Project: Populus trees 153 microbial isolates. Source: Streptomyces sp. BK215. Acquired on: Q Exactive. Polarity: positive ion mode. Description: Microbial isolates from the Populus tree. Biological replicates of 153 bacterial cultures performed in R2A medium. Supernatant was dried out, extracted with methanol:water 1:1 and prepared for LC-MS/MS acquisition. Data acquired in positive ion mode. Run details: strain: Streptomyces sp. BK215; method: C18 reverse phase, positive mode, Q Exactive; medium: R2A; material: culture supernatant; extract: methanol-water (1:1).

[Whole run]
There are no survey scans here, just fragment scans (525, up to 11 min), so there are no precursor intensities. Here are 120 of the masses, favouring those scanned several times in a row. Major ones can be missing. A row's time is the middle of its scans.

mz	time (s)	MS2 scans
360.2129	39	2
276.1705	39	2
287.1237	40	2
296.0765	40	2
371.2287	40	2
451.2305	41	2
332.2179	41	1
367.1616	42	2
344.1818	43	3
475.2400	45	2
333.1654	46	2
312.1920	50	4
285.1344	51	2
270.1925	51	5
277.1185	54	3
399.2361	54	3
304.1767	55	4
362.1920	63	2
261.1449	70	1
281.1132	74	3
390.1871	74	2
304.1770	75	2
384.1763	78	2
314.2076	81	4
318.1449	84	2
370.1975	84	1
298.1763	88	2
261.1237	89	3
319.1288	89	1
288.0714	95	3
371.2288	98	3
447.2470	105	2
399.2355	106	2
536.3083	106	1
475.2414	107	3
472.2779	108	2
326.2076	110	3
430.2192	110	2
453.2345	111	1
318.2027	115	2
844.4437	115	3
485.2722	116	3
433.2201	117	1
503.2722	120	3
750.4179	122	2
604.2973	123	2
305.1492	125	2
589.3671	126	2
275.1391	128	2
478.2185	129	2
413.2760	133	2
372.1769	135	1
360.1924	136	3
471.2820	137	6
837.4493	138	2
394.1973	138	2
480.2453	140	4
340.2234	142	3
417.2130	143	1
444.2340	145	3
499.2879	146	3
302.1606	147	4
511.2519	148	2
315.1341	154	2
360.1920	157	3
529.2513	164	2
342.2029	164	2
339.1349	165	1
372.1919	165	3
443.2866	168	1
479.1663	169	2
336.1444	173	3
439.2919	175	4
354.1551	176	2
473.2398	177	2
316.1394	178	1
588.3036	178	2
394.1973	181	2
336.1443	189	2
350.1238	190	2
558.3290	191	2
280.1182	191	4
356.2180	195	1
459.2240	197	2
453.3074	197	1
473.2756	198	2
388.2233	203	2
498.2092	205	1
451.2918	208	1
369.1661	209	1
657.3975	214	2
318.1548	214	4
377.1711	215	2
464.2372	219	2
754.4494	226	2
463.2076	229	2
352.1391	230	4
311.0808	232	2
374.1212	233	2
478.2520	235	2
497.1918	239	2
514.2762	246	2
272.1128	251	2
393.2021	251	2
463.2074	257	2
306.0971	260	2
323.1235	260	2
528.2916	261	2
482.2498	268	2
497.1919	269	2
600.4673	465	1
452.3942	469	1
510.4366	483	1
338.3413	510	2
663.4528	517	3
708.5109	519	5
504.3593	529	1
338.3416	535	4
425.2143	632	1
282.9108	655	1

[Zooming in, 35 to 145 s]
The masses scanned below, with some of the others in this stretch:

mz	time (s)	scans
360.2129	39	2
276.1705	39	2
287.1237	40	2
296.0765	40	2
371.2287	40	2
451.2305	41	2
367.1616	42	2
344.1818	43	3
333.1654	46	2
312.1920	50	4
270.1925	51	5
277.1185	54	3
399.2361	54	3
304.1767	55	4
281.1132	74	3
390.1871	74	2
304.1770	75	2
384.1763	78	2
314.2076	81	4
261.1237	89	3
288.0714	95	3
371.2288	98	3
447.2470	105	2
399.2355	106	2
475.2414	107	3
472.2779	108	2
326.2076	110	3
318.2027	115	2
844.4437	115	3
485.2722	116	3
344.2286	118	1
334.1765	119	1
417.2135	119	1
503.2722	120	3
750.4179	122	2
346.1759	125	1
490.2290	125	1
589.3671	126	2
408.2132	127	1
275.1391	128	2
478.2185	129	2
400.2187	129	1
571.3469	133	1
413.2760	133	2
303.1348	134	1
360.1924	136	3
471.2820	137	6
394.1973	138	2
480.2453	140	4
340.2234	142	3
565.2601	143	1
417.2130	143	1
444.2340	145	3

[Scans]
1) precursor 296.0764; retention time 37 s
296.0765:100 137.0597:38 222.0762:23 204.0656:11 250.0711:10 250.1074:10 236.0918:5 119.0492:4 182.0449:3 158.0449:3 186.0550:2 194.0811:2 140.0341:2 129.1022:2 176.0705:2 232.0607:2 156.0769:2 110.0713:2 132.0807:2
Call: C13H14NO7+; most likely C13H13NO7 as [M+H]+. No structure assigned.
Peaks:
119.0492: C8H7O+ (C5H7NO6 lost)
132.0807: C9H10N+ (C4H4O7 lost)
137.0597: C8H9O2+ (C5H5NO5 lost)
140.0341: C6H6NO3+ (C7H8O4 lost)
158.0449: C6H8NO4+ (C7H6O3 lost)
176.0705: C10H10NO2+ (C3H4O5 lost)
182.0449: C8H8NO4+ (C5H6O3 lost)
186.0550: C11H8NO2+ (C2H6O5 lost)
194.0811: C10H12NO3+ (C3H2O4 lost)
204.0656: C11H10NO3+ (C2H4O4 lost)
222.0762: C11H12NO4+ (C2H2O3 lost)
232.0607: C12H10NO4+ (CH2O2 + H2O lost)
250.0711: C12H12NO5+ (CH2O2 lost)
296.0765: C13H14NO7+ (precursor)

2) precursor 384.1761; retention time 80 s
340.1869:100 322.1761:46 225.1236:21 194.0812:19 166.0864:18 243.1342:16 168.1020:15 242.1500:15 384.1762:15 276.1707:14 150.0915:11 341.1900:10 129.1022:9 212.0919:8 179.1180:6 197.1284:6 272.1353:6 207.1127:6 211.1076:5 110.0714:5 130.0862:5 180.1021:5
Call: Ion formula C17H26N3O7+; adduct and structure open. Class: Carboxylic acids and derivatives.
Peaks:
110.0714: C5H8N3+
130.0862: C6H12NO2+
150.0915: C9H12NO+
166.0864: C9H12NO2+
168.1020: C9H14NO2+
179.1180: C10H15N2O+
180.1021: C10H14NO2+
194.0812: C10H12NO3+ (C7H14N2O4 lost)
197.1284: C10H17N2O2+ (C7H9NO5 lost)
207.1127: C11H15N2O2+ (C6H11NO5 lost)
211.1076: C10H15N2O3+ (C7H11NO4 lost)
212.0919: C10H14NO4+ (C7H12N2O3 lost)
225.1236: C11H17N2O3+ (C6H9NO4 lost)
242.1500: C11H20N3O3+ (C6H6O4 lost)
243.1342: C11H19N2O4+ (C6H7NO3 lost)
276.1707: C15H22N3O2+ (C2H4O5 lost)
322.1761: C16H24N3O4+ (CH2O3 lost)
340.1869: C16H26N3O5+ (CO2 lost)
384.1762: C17H26N3O7+ (precursor)

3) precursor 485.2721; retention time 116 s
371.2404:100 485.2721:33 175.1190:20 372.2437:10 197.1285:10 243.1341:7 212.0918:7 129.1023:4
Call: Best ion formula, uncertain: C21H37N6O7+.
Peaks:
175.1190: C6H15N4O2+
197.1285: C10H17N2O2+
212.0918: C10H14NO4+
243.1341: C11H19N2O4+
371.2404: C16H31N6O4+ (C5H6O3 lost)
485.2721: C21H37N6O7+ (precursor)

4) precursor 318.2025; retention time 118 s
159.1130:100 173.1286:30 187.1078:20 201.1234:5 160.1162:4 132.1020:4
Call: C14H28N3O5+; most likely C14H27N3O5 as [M+H]+. No structure assigned. Class: Carboxylic acids and derivatives.
Peaks:
132.1020: C6H14NO2+ (C8H14N2O3 lost)
159.1130: C7H15N2O2+ (C7H13NO3 lost)
173.1286: C8H17N2O2+ (C6H11NO3 lost)
187.1078: C8H15N2O3+ (C6H13NO2 lost)
201.1234: C9H17N2O3+ (C5H11NO2 lost)
Structure candidates for C14H27N3O5 [M+H]+, most likely first:
0.25 Ser-Val-Leu, CC(C)CC(NC(=O)C(NC(=O)C(N)CO)C(C)C)C(=O)O
0.12 Ser-Val-Ile, CCC(C)C(NC(=O)C(NC(=O)C(N)CO)C(C)C)C(=O)O
0.63 something else

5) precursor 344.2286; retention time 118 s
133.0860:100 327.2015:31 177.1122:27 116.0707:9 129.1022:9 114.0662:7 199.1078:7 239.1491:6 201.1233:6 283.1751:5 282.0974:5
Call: Likely heptaethylene glycol, OCCOCCOCCOCCOCCOCCOCCO (C14H30O8, [M+NH4]+). Class: Organooxygen compounds.
Peaks:
133.0860: C6H13O3+ from *CCOCCOCCO
177.1122: C8H17O4+ from *CCOCCOCCOCCO
239.1491: C10H23O6+ from *OCCOCCOCCOCCOCCO
283.1751: C12H27O7+ from *OCCOCCOCCOCCOCCOCCO
327.2015: C14H31O8+ (NH3 lost)
Structure candidates for C14H30O8 [M+NH4]+, most likely first:
0.78 heptaethylene glycol, OCCOCCOCCOCCOCCOCCOCCO
0.22 something else

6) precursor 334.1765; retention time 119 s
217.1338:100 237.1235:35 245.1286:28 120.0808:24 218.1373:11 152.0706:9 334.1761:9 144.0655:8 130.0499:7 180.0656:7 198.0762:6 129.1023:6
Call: [M+H]+ of C17H23N3O4; a weak lead is Pro-Phe-Ala, CC(NC(=O)C(Cc1ccccc1)NC(=O)C1CCCN1)C(=O)O or something close to it.
Peaks:
130.0499: C5H8NO3+
144.0655: C6H10NO3+ (C11H14N2O lost)
152.0706: C8H10NO2+ (C9H14N2O2 lost)
180.0656: C9H10NO3+ (C8H14N2O lost)
198.0762: C9H12NO4+ (C8H12N2 lost)
217.1338: C13H17N2O+ (C4H7NO3 lost)
237.1235: C12H17N2O3+ (C5H7NO lost)
245.1286: C14H17N2O2+ (C3H7NO2 lost)
334.1761: C17H24N3O4+ (precursor)
Structure candidates for C17H23N3O4 [M+H]+, most likely first:
0.23 Pro-Phe-Ala, CC(NC(=O)C(Cc1ccccc1)NC(=O)C1CCCN1)C(=O)O
0.77 something else

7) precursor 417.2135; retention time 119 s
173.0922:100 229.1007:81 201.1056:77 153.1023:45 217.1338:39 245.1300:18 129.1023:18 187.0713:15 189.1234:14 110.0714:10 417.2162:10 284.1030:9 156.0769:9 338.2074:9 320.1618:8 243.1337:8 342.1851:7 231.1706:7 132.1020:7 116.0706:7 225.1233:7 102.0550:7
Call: C21H29N4O5+; most likely C21H28N4O5 as [M+H]+. No structure assigned. A better scan would help confirm this.
Peaks:
102.0550: C4H8NO2+
110.0714: C5H8N3+
116.0706: C5H10NO2+
132.1020: C6H14NO2+
153.1023: C8H13N2O+
156.0769: C6H10N3O2+
173.0922: C7H13N2O3+
187.0713: C7H11N2O4+
189.1234: C8H17N2O3+
217.1338: C13H17N2O+
225.1233: C11H17N2O3+ (C10H12N2O2 lost)
229.1007: C18H13+
231.1706: C11H23N2O3+ (C10H6N2O2 lost)
243.1337: C11H19N2O4+ (C10H10N2O lost)
284.1030: C15H14N3O3+ (C6H15NO2 lost)
417.2162: C21H29N4O5+ (precursor)
Structure candidates for C21H28N4O5 [M+H]+, most likely first:
0.42 O=C(O)CNC(=O)C1CCCN1C(=O)C(Cc1ccccc1)NC(=O)C1CCCN1
0.58 something else

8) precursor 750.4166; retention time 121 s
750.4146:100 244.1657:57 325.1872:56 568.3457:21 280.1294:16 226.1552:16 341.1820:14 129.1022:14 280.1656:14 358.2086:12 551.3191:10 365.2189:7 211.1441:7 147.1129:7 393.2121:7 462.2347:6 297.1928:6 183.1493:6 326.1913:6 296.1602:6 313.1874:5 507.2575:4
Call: Best ion formula, uncertain: C34H56N9O10+.
Peaks:
147.1129: C6H15N2O2+
183.1493: C10H19N2O+
211.1441: C11H19N2O2+
226.1552: C11H20N3O2+
244.1657: C11H22N3O3+
280.1294: C13H18N3O4+
280.1656: C14H22N3O3+
296.1602: C14H22N3O4+
297.1928: C14H25N4O3+
551.3191: C26H43N6O7+ (C8H13N3O3 lost)
568.3457: C26H46N7O7+ (C8H10N2O3 lost)
750.4146: C34H56N9O10+ (precursor)

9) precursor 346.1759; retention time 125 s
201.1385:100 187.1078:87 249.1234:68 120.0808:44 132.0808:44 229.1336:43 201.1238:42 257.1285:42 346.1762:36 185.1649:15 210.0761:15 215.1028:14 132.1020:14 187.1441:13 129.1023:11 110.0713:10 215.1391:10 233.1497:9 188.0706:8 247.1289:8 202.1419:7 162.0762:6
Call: Best ion formula, uncertain: C18H24N3O4+. Another ion of the same compound would help confirm this.
Peaks:
110.0713: C5H8N3+
132.0808: C9H10N+
132.1020: C6H14NO2+
162.0762: C6H12NO4+ (C12H12N2 lost)
187.1078: C8H15N2O3+ (C10H9NO lost)
187.1441: C9H19N2O2+ (C9H5NO2 lost)
188.0706: C11H10NO2+ (C7H14N2O2 lost)
201.1238: C9H17N2O3+ (C9H7NO lost)
201.1385: C13H17N2+ (C5H7NO4 lost)
210.0761: C10H12NO4+ (C8H12N2 lost)
215.1028: C9H15N2O4+ (C9H9N lost)
215.1391: C10H19N2O3+ (C8H5NO lost)
229.1336: C14H17N2O+ (C4H7NO3 lost)
249.1234: C13H17N2O3+ (C5H7NO lost)
257.1285: C15H17N2O2+ (C3H7NO2 lost)
346.1762: C18H24N3O4+ (precursor)

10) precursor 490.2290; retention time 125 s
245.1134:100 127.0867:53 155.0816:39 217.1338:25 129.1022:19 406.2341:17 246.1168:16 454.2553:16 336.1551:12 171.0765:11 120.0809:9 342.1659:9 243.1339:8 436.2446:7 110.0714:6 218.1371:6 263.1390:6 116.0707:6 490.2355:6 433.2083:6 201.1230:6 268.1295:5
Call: C23H32N5O7+; most likely C23H31N5O7 as [M+H]+. No structure assigned. Class: Polypeptides.
Peaks:
110.0714: C5H8N3+
116.0707: C5H10NO2+
127.0867: C6H11N2O+
155.0816: C7H11N2O2+
171.0765: C7H11N2O3+
201.1230: C9H17N2O3+
217.1338: C13H17N2O+
243.1339: C11H19N2O4+
245.1134: C10H17N2O5+
263.1390: C14H19N2O3+
268.1295: C12H18N3O4+
336.1551: C16H22N3O5+ (C7H10N2O2 lost)
342.1659: C15H24N3O6+ (C8H8N2O lost)
406.2341: C21H32N3O5+ (C2N2O2 lost)
433.2083: C21H29N4O6+ (C2H3NO lost)
490.2355: C23H32N5O7+ (precursor)

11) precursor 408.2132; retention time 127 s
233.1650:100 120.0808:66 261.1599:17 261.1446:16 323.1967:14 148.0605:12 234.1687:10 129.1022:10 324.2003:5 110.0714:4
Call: [M+H]+ of C20H29N3O6; a weak lead is Phe-Leu-Glu, CC(C)CC(NC(=O)C(N)Cc1ccccc1)C(=O)NC(CCC(=O)O)C(=O)O or something close to it. Class: Polypeptides.
Peaks:
110.0714: C5H8N3+
148.0605: C5H10NO4+
233.1650: C14H21N2O+ (C6H9NO5 lost)
261.1446: C11H21N2O5+ (C9H9NO lost)
261.1599: C15H21N2O2+ (C5H9NO4 lost)
323.1967: C17H27N2O4+ (C3H3NO2 lost)
Structure candidates for C20H29N3O6 [M+H]+, most likely first:
0.15 Phe-Leu-Glu, CC(C)CC(NC(=O)C(N)Cc1ccccc1)C(=O)NC(CCC(=O)O)C(=O)O
0.11 Phe-Ile-Glu, CCC(C)C(NC(=O)C(N)Cc1ccccc1)C(=O)NC(CCC(=O)O)C(=O)O
0.03 Ile-Phe-Glu, CCC(C)C(N)C(=O)NC(Cc1ccccc1)C(=O)NC(CCC(=O)O)C(=O)O
0.71 something else

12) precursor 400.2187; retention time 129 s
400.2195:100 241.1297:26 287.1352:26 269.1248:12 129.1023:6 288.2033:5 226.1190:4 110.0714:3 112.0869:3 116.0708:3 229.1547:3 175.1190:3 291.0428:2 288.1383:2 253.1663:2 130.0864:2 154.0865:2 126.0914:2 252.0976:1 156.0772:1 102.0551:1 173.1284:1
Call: Best ion formula, uncertain: C17H30N5O6+. Another ion of the same compound would help confirm this.
Peaks:
102.0551: C4H8NO2+
110.0714: C5H8N3+
112.0869: C5H10N3+
116.0708: C5H10NO2+
126.0914: C7H12NO+
130.0864: C6H12NO2+
154.0865: C8H12NO2+
156.0772: C6H10N3O2+
173.1284: C8H17N2O2+
175.1190: C6H15N4O2+
226.1190: C10H16N3O3+ (C7H14N2O3 lost)
229.1547: C11H21N2O3+ (C6H9N3O3 lost)
241.1297: C10H17N4O3+ (C7H13NO3 lost)
252.0976: C11H14N3O4+ (C6H16N2O2 lost)
253.1663: C12H21N4O2+ (C5H9NO4 lost)
269.1248: C11H17N4O4+ (C6H13NO2 lost)
287.1352: C11H19N4O5+ (C6H11NO lost)
288.2033: C12H26N5O3+ (C5H4O3 lost)
400.2195: C17H30N5O6+ (precursor)

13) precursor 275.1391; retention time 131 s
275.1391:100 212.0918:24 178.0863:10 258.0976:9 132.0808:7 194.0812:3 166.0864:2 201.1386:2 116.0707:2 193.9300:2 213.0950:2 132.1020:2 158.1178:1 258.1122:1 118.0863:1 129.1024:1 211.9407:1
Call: Best ion formula, uncertain: C15H19N2O3+. A better scan would help confirm this.

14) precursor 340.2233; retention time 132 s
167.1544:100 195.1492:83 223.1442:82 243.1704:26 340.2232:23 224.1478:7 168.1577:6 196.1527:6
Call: Best ion formula, uncertain: C17H30N3O4+.
Peaks:
167.1544: C10H19N2+ (C7H11NO4 lost)
195.1492: C11H19N2O+ (C6H11NO3 lost)
223.1442: C12H19N2O2+ (C5H11NO2 lost)
243.1704: C12H23N2O3+ (C5H7NO lost)
340.2232: C17H30N3O4+ (precursor)

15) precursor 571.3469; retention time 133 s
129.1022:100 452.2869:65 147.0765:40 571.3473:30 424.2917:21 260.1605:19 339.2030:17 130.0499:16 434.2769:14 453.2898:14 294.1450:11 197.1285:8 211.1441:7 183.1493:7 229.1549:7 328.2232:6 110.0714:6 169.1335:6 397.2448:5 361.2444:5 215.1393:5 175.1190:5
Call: C26H47N6O8+; most likely C26H46N6O8 as [M+H]+. No structure assigned. A better scan would help confirm this.
Peaks:
110.0714: C5H8N3+
130.0499: C5H8NO3+
147.0765: C5H11N2O3+
169.1335: C9H17N2O+
175.1190: C6H15N4O2+
183.1493: C10H19N2O+
197.1285: C10H17N2O2+
211.1441: C11H19N2O2+
215.1393: C10H19N2O3+
229.1549: C11H21N2O3+
260.1605: C11H22N3O4+
294.1450: C14H20N3O4+
328.2232: C16H30N3O4+
361.2444: C16H33N4O5+
397.2448: C19H33N4O5+ (C7H14N2O3 lost)
452.2869: C22H38N5O5+ (C4H9NO3 lost)
571.3473: C26H47N6O8+ (precursor)

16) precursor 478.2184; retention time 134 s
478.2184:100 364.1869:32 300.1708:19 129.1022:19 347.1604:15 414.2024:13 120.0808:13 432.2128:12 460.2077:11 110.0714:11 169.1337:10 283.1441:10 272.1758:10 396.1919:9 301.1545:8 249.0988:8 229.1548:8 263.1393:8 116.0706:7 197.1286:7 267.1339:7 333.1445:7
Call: C23H32N3O8+; most likely C23H31N3O8 as [M+H]+. No structure assigned.
Peaks:
110.0714: C5H8N3+
116.0706: C5H10NO2+
169.1337: C9H17N2O+
197.1286: C10H17N2O2+
229.1548: C11H21N2O3+
249.0988: C13H15NO4+•
263.1393: C14H19N2O3+
267.1339: C13H19N2O4+
272.1758: C16H22N3O+
283.1441: C17H19N2O2+ (C6H13NO6 lost)
300.1708: C17H22N3O2+ (C6H10O6 lost)
301.1545: C17H21N2O3+ (C6H11NO5 lost)
333.1445: C17H21N2O5+ (C6H11NO3 lost)
347.1604: C18H23N2O5+ (C5H9NO3 lost)
364.1869: C18H26N3O5+ (C5H6O3 lost)
396.1919: C22H26N3O4+
414.2024: C22H28N3O5+ (CH2O2 + H2O lost)
432.2128: C22H30N3O6+ (CH2O2 lost)
460.2077: C23H30N3O7+ (H2O lost)
478.2184: C23H32N3O8+ (precursor)

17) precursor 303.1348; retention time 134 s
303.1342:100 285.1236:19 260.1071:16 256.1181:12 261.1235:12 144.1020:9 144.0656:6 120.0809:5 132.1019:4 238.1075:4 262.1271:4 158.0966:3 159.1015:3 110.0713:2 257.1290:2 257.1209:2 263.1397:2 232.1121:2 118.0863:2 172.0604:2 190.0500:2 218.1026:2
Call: Best ion formula, uncertain: C16H19N2O4+. A better scan would help confirm this.
Peaks:
118.0863: C5H12NO2+ (C11H7NO2 lost)
132.1019: C6H14NO2+ (C10H5NO2 lost)
144.0656: C6H10NO3+ (C10H9NO lost)
144.1020: C7H14NO2+ (C9H5NO2 lost)
158.0966: C11H12N+ (C5H7NO4 lost)
159.1015: C8H15O3+ (C8H4N2O lost)
172.0604: C7H10NO4+ (C9H9N lost)
190.0500: C10H8NO3+ (C6H11NO lost)
238.1075: C12H16NO4+ (C4H3N lost)
257.1290: C15H17N2O2+ (CH2O2 lost)
261.1235: C14H17N2O3+ (C2H2O lost)
285.1236: C16H17N2O3+ (H2O lost)
303.1342: C16H19N2O4+ (precursor)

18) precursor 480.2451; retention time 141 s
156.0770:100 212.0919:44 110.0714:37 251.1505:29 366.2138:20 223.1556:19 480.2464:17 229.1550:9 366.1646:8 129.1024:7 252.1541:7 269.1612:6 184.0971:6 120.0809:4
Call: Best ion formula, uncertain: C22H34N5O7+.
Peaks:
110.0714: C5H8N3+
156.0770: C6H10N3O2+
184.0971: C9H14NO3+
212.0919: C10H14NO4+
223.1556: C11H19N4O+
229.1550: C11H21N2O3+
251.1505: C12H19N4O2+
269.1612: C12H21N4O3+
366.2138: C17H28N5O4+ (C5H6O3 lost)
480.2464: C22H34N5O7+ (precursor)

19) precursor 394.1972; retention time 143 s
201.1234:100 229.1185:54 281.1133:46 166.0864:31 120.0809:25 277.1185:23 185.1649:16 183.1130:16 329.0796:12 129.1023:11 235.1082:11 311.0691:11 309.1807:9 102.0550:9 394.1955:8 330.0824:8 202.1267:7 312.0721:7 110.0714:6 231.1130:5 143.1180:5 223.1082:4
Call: Likely Glu-Val-Phe, CC(C)C(NC(=O)C(N)CCC(=O)O)C(=O)NC(Cc1ccccc1)C(=O)O or a close isomer (C19H27N3O6, [M+H]+).
Peaks:
102.0550: C4H8NO2+
110.0714: C5H8N3+
143.1180: C7H15N2O+
166.0864: C9H12NO2+
183.1130: C9H15N2O2+
185.1649: C10H21N2O+
201.1234: C9H17N2O3+ (C10H11NO3 lost)
223.1082: C11H15N2O3+ (C8H13NO3 lost)
229.1185: C10H17N2O4+ (C9H11NO2 lost)
231.1130: C13H15N2O2+ (C6H13NO4 lost)
235.1082: C12H15N2O3+ (C7H13NO3 lost)
277.1185: C14H17N2O4+ (C5H11NO2 lost)
281.1133: C13H17N2O5+ (C6H11NO lost)
309.1807: C16H25N2O4+ (C3H3NO2 lost)
394.1955: C19H28N3O6+ (precursor)

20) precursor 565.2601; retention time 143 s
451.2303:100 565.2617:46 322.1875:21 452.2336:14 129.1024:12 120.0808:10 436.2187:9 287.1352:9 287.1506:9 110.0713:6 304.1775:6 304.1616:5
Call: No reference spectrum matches. No formula scored well. Fragments with one fitting formula: 110.0713 C5H8N3+.

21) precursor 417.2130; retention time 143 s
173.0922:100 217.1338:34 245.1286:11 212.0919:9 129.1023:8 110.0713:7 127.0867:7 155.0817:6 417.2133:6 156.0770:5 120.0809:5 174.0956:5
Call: [M+H]+ of C21H28N4O5; a weak lead is O=C(O)CNC(=O)C1CCCN1C(=O)C(Cc1ccccc1)NC(=O)C1CCCN1 or something close to it.
Peaks:
110.0713: C5H8N3+
127.0867: C6H11N2O+
155.0817: C7H11N2O2+
156.0770: C6H10N3O2+
173.0922: C7H13N2O3+
212.0919: C10H14NO4+
217.1338: C13H17N2O+
245.1286: C14H17N2O2+ (C7H12N2O3 lost)
417.2133: C21H29N4O5+ (precursor)

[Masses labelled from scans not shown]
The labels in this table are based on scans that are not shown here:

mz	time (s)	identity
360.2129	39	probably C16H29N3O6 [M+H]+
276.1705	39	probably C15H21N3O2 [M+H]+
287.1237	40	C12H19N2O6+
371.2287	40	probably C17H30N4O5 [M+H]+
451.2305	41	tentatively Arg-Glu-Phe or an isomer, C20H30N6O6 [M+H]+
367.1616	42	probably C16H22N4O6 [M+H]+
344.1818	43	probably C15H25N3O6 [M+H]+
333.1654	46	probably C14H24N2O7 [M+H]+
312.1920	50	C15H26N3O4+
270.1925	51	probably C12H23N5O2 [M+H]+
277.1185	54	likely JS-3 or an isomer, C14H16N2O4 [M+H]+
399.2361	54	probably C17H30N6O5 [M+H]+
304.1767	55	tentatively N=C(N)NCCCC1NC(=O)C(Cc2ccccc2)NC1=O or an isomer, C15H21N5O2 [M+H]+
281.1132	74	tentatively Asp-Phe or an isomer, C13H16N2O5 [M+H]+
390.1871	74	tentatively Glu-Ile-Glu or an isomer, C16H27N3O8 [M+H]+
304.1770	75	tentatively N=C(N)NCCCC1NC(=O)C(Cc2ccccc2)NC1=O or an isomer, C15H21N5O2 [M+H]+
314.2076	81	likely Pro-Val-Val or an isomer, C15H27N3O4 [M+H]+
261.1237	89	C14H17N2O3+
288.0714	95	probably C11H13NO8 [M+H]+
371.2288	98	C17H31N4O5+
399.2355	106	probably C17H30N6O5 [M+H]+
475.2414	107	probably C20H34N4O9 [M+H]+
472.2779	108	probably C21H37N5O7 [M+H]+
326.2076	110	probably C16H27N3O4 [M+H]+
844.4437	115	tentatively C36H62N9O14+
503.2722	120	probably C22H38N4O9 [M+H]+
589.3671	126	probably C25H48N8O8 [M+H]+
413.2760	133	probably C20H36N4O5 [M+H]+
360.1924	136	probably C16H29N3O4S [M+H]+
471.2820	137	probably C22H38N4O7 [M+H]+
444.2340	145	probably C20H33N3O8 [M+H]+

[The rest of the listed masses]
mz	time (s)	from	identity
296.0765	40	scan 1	probably C13H13NO7 [M+H]+
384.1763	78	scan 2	C17H26N3O7+
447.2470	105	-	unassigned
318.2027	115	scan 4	probably C14H27N3O5 [M+H]+
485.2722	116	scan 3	tentatively C21H37N6O7+
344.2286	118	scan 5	likely heptaethylene glycol, C14H30O8 [M+NH4]+, usually a lab contaminant
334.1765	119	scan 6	tentatively Pro-Phe-Ala or an isomer, C17H23N3O4 [M+H]+
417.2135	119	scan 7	probably C21H28N4O5 [M+H]+
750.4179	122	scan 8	tentatively C34H56N9O10+
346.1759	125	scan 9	tentatively C18H24N3O4+
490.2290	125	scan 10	probably C23H31N5O7 [M+H]+
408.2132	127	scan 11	tentatively Phe-Leu-Glu or an isomer, C20H29N3O6 [M+H]+
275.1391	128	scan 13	tentatively C15H19N2O3+
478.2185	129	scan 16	probably C23H31N3O8 [M+H]+
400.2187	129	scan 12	tentatively C17H30N5O6+
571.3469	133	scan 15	probably C26H46N6O8 [M+H]+
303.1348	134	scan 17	tentatively C16H19N2O4+
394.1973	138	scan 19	likely Glu-Val-Phe or an isomer, C19H27N3O6 [M+H]+
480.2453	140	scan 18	tentatively C22H34N5O7+
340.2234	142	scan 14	tentatively C17H30N3O4+
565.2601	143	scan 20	unassigned
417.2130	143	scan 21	tentatively O=C(O)CNC(=O)C1CCCN1C(=O)C(Cc1ccccc1)NC(=O)C1CCCN1 or an isomer, C21H28N4O5 [M+H]+